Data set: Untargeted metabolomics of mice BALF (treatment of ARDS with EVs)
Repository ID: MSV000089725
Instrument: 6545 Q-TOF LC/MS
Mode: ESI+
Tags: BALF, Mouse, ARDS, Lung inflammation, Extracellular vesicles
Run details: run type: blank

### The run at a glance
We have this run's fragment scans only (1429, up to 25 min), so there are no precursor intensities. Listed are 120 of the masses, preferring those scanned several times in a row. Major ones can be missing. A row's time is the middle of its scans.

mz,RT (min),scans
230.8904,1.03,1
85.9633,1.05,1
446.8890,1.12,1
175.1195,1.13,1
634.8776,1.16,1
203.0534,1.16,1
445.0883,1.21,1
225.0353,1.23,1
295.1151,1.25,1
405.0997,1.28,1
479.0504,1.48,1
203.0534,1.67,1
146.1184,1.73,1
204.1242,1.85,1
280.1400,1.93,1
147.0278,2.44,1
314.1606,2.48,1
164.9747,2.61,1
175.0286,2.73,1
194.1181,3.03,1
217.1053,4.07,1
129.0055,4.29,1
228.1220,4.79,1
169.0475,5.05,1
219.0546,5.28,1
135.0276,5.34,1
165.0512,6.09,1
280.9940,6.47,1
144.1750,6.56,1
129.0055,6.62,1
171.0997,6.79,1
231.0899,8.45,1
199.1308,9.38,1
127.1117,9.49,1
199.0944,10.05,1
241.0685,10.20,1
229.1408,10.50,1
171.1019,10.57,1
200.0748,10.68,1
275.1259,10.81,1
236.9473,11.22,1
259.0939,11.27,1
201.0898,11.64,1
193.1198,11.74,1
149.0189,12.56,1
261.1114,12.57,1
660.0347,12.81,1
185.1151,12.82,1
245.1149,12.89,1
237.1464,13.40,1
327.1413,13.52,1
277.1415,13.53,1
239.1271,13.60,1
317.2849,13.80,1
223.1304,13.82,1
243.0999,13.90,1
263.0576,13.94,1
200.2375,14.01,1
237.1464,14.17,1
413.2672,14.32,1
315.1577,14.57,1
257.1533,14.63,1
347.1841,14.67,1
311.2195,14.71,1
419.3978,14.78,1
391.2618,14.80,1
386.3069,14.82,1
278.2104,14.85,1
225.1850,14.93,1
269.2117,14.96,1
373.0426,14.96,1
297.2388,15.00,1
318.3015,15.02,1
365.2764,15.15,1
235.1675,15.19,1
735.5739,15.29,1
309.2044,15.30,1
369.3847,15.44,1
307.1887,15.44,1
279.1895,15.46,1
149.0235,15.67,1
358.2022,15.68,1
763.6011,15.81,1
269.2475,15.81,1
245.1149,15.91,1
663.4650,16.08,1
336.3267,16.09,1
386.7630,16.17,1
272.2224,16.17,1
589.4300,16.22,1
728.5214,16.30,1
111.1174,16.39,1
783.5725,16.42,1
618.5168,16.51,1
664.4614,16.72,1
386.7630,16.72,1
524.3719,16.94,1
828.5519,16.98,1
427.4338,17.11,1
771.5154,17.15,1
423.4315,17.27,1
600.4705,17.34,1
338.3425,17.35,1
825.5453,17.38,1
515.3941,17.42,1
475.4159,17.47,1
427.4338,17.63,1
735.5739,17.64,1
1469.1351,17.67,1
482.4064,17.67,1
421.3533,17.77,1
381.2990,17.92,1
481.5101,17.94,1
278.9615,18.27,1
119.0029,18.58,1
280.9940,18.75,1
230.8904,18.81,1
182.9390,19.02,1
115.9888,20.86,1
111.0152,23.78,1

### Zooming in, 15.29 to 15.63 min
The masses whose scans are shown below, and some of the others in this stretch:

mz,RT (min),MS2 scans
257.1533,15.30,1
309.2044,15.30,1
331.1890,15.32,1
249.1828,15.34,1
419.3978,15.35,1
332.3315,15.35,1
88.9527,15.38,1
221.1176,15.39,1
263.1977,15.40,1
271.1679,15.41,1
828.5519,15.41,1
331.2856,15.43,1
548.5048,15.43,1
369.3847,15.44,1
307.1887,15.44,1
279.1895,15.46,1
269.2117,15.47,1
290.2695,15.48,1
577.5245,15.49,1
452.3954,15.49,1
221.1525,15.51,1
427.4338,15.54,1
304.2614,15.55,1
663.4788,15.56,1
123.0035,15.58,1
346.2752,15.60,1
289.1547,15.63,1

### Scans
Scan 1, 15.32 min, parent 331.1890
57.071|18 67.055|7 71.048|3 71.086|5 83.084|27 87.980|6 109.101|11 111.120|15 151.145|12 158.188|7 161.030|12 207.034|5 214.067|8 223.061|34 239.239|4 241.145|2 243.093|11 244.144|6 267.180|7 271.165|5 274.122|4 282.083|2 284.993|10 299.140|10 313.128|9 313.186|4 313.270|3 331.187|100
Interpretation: Tentative composition C18H28NaO4+.

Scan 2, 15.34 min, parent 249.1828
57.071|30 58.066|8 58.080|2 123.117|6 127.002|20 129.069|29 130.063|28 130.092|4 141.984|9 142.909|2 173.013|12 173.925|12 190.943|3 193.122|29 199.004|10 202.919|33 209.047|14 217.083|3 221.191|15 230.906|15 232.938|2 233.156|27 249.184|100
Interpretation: Formula: undetermined. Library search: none.

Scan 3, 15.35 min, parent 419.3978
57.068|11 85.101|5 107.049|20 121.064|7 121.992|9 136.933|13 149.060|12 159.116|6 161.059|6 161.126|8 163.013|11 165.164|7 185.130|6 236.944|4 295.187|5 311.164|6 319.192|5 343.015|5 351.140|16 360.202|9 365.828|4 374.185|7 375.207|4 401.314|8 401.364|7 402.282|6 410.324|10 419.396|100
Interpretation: Formula: undetermined. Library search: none.

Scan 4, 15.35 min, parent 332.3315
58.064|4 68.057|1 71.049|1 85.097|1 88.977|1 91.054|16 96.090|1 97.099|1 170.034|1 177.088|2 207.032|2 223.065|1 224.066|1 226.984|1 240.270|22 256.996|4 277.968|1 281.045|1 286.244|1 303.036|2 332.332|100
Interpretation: Ion formula C23H42N+; adduct and structure open. A better scan would help confirm this. Confidence 0.92.
Annotated peaks:
  m/z 332.332 C23H42N+ precursor
  m/z 240.270 C16H34N+
  m/z 91.054 C7H7+
  m/z 58.064 C3H8N+

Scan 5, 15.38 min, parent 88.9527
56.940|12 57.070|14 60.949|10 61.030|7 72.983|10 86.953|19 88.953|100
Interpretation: Reads as inorganic or metal-containing ion. Confidence 0.80.

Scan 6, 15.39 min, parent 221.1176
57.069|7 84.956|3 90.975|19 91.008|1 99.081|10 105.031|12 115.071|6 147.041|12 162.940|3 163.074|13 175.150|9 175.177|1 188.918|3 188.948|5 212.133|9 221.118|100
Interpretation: Tentative composition C13H17O3+. This spectrum alone may not be enough to confirm it.

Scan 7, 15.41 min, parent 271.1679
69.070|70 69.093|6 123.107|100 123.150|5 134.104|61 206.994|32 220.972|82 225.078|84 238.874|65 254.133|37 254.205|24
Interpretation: Ion formula C16H24NaO2+; adduct and structure open. Another ion of the same compound would help confirm this. Some main peaks are unassigned, so the spectrum may be mixed.

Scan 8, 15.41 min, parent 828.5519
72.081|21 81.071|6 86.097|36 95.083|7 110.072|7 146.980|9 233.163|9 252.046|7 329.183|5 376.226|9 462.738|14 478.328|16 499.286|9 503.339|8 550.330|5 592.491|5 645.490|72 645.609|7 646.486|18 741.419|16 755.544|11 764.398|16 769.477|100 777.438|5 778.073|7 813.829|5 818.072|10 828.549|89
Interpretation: Tentatively the lipid PC 38:6 (C46H80NO8P, [M+Na]+). Confidence 0.58.
Annotated peaks:
  m/z 828.549 C46H80NNaO8P+ precursor
  m/z 769.477 C43H71NaO8P+
  m/z 499.286 C26H44O7P+
  m/z 86.097 C5H12N+
  m/z 81.071 C6H9+
  m/z 72.081 C4H10N+

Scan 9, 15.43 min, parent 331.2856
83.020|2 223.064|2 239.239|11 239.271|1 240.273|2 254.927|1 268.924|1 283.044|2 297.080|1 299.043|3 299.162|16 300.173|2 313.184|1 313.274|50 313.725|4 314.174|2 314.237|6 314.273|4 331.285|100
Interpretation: Likely formula C19H38O4 ([M+H]+, ion C19H39O4+). Confidence 0.87.
Annotated peaks:
  m/z 331.285 C19H39O4+ precursor
  m/z 313.274 C19H37O3+
  m/z 239.239 C16H31O+

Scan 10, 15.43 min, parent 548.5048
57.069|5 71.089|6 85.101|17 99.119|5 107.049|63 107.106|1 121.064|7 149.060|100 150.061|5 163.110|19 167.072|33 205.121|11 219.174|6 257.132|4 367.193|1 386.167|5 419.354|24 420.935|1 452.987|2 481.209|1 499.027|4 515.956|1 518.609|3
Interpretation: [M+NH4]+ of C35H62O3: Irganox 1076, CCCCCCCCCCCCCCCCCCOC(=O)CCc1cc(C(C)(C)C)c(O)c(C(C)(C)C)c1, or an isomer much like it. Confidence 0.92. Class: Fatty Acyls.
Annotated peaks:
  m/z 419.354 C27H47O3+
  m/z 219.174 C15H23O+
  m/z 167.072 C9H11O3+
  m/z 149.060 C9H9O2+
  m/z 121.064 C8H9O+
  m/z 107.049 C7H7O+
  m/z 85.101 C6H13+
  m/z 57.069 C4H9+
Ranked candidates for C35H62O3 [M+NH4]+:
  Irganox 1076, CCCCCCCCCCCCCCCCCCOC(=O)CCc1cc(C(C)(C)C)c(O)c(C(C)(C)C)c1: 0.41
  something else: 0.59

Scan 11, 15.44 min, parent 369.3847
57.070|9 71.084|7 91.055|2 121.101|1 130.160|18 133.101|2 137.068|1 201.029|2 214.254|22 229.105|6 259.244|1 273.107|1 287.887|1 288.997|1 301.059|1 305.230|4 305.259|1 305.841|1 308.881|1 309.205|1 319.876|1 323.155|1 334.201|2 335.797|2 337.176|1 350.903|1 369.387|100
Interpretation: Tentative composition C23H49N2O+. A better scan would help confirm this. Confidence 0.90.
Annotated peaks:
  m/z 369.387 C23H49N2O+ precursor
  m/z 214.254 C14H32N+
  m/z 133.101 C10H13+
  m/z 130.160 C8H20N+
  m/z 121.101 C9H13+
  m/z 91.055 C7H7+
  m/z 57.070 C4H9+

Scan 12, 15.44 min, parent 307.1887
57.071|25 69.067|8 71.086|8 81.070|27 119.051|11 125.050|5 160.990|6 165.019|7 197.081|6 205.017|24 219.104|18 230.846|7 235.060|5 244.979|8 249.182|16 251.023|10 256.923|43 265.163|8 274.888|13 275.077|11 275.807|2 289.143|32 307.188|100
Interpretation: Tentative composition C16H28NaO4+. Another ion of the same compound would help confirm this.

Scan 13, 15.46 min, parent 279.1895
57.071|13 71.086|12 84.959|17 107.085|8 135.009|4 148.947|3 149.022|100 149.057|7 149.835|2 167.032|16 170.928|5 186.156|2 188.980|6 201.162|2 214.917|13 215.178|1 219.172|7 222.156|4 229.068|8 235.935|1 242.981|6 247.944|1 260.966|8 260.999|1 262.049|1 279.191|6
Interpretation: Formula: undetermined. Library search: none.

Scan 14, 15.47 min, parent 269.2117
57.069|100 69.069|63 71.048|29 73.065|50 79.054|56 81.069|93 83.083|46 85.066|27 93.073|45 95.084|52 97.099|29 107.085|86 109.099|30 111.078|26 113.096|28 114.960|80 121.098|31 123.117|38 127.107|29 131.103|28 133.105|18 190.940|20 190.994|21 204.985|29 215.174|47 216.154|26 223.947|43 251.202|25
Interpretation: Ion formula C16H29O3+; adduct and structure open. Confidence 0.98.
Annotated peaks:
  m/z 251.202 C16H27O2+
  m/z 123.117 C9H15+
  m/z 113.096 C7H13O+
  m/z 107.085 C8H11+
  m/z 85.066 C5H9O+
  m/z 81.069 C6H9+
  m/z 79.054 C6H7+
  m/z 73.065 C4H9O+
  m/z 71.048 C4H7O+
  m/z 69.069 C5H9+
  m/z 57.069 C4H9+
Ranked candidates for C16H28O3 [M+H]+:
  COC(C)(C)CCCC(C)CC=CC(C)=CC(=O)O: 0.09
  CCCCC(C)C1COCC=CC(C(=O)OC)C1C: 0.03
  something else: 0.88

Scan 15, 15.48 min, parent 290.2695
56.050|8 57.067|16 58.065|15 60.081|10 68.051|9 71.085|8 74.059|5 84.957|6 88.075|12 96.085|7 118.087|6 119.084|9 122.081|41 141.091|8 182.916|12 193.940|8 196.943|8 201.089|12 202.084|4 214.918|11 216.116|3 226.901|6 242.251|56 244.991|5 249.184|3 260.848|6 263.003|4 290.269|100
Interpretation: Tentative composition C16H36NO3+.

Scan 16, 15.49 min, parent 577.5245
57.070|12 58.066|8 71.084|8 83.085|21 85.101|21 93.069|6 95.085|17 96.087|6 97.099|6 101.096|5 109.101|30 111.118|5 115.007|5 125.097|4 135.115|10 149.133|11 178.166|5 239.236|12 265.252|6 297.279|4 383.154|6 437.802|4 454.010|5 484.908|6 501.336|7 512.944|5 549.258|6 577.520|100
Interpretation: Tentative composition C37H69O4+.
Annotated peaks:
  m/z 577.520 C37H69O4+ precursor
  m/z 297.279 C19H37O2+
  m/z 265.252 C18H33O+
  m/z 239.236 C16H31O+
  m/z 149.133 C11H17+
  m/z 125.097 C8H13O+
  m/z 111.118 C8H15+
  m/z 109.101 C8H13+
  m/z 101.096 C6H13O+
  m/z 95.085 C7H11+
  m/z 93.069 C7H9+
  m/z 85.101 C6H13+
  m/z 83.085 C6H11+
  m/z 57.070 C4H9+

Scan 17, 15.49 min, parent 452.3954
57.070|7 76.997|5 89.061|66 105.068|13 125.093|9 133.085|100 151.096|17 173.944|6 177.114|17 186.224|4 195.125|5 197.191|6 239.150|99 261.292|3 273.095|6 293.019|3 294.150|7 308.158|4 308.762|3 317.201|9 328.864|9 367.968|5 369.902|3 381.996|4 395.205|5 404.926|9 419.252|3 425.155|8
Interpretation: [M+NH4]+ of C24H50O6; a weak lead is CCCCCCCCCCCCCCOCCOCCOCCOCCOCCO or something close to it. Confidence 0.65. Class: Organooxygen compounds. A better scan would help confirm this.
Annotated peaks:
  m/z 239.150 C10H23O6+
  m/z 197.191 C13H25O+
  m/z 151.096 C6H15O4+
  m/z 57.070 C4H9+

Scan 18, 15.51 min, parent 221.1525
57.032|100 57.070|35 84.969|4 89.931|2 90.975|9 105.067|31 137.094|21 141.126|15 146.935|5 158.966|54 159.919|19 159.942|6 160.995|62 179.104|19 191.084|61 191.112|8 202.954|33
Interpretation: Tentative composition C12H22NaO2+. Another ion of the same compound would help confirm this. Some main peaks are unassigned, so the spectrum may be mixed.

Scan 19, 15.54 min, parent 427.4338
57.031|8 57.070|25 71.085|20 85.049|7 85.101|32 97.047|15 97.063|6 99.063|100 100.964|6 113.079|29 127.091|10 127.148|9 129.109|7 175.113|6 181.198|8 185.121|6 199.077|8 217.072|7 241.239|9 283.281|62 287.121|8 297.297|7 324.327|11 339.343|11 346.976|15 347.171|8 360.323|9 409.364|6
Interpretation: Formula: undetermined. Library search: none.

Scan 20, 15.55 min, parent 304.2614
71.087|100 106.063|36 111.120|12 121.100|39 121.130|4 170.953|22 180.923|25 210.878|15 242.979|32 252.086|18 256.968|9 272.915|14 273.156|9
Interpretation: Ion formula C18H35NNaO+; adduct and structure open. Another ion of the same compound would help confirm this.

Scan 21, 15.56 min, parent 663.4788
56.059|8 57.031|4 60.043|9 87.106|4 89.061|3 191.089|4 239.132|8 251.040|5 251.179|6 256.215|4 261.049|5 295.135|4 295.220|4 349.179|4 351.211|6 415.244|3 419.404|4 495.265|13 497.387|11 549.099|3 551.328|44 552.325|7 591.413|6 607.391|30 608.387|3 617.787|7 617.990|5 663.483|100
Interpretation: Formula: undetermined. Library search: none.

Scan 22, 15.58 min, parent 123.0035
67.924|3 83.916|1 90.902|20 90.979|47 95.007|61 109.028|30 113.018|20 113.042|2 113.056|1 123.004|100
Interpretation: Reads as inorganic or metal-containing ion. Confidence 0.80.

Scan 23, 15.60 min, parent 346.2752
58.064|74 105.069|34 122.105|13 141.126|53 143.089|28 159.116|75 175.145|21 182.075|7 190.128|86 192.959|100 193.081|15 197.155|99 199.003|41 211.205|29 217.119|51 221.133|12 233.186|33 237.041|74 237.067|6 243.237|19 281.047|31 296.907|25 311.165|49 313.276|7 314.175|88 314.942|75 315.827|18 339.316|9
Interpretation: Tentative composition C22H36NO2+. Some main peaks are unassigned, so the spectrum may be mixed.

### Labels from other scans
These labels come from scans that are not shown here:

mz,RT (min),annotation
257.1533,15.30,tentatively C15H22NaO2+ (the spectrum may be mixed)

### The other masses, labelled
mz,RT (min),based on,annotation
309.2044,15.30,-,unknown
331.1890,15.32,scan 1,tentatively C18H28NaO4+
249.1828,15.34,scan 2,unknown
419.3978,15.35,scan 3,unknown
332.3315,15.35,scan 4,probably C23H42N+
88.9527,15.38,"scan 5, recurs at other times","probably an inorganic or metal-containing ion (perhaps background, or a peak's tail)"
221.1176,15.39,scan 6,tentatively C13H17O3+
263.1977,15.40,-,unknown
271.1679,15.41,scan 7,probably C16H24NaO2+ (the spectrum may be mixed)
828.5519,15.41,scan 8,"tentatively PC 38:6, C46H80NO8P [M+Na]+"
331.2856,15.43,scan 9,probably C19H38O4 [M+H]+
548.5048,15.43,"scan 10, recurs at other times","Irganox 1076 or an isomer, C35H62O3 [M+NH4]+, usually a lab contaminant (perhaps background, or a peak's tail)"
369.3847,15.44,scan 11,tentatively C23H49N2O+
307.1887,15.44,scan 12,tentatively C16H28NaO4+
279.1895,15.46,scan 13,unknown
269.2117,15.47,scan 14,C16H29O3+
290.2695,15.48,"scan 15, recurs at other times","tentatively C16H36NO3+ (perhaps background, or a peak's tail)"
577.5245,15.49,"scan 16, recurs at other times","tentatively C37H69O4+ (perhaps background, or a peak's tail)"
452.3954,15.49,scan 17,"tentatively CCCCCCCCCCCCCCOCCOCCOCCOCCOCCO or an isomer, C24H50O6 [M+NH4]+, usually a lab contaminant"
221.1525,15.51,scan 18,tentatively C12H22NaO2+ (the spectrum may be mixed)
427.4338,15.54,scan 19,unknown
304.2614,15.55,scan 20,probably C18H35NNaO+
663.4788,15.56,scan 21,unknown
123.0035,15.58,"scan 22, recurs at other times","probably an inorganic or metal-containing ion (perhaps background, or a peak's tail)"
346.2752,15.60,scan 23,tentatively C22H36NO2+ (the spectrum may be mixed)
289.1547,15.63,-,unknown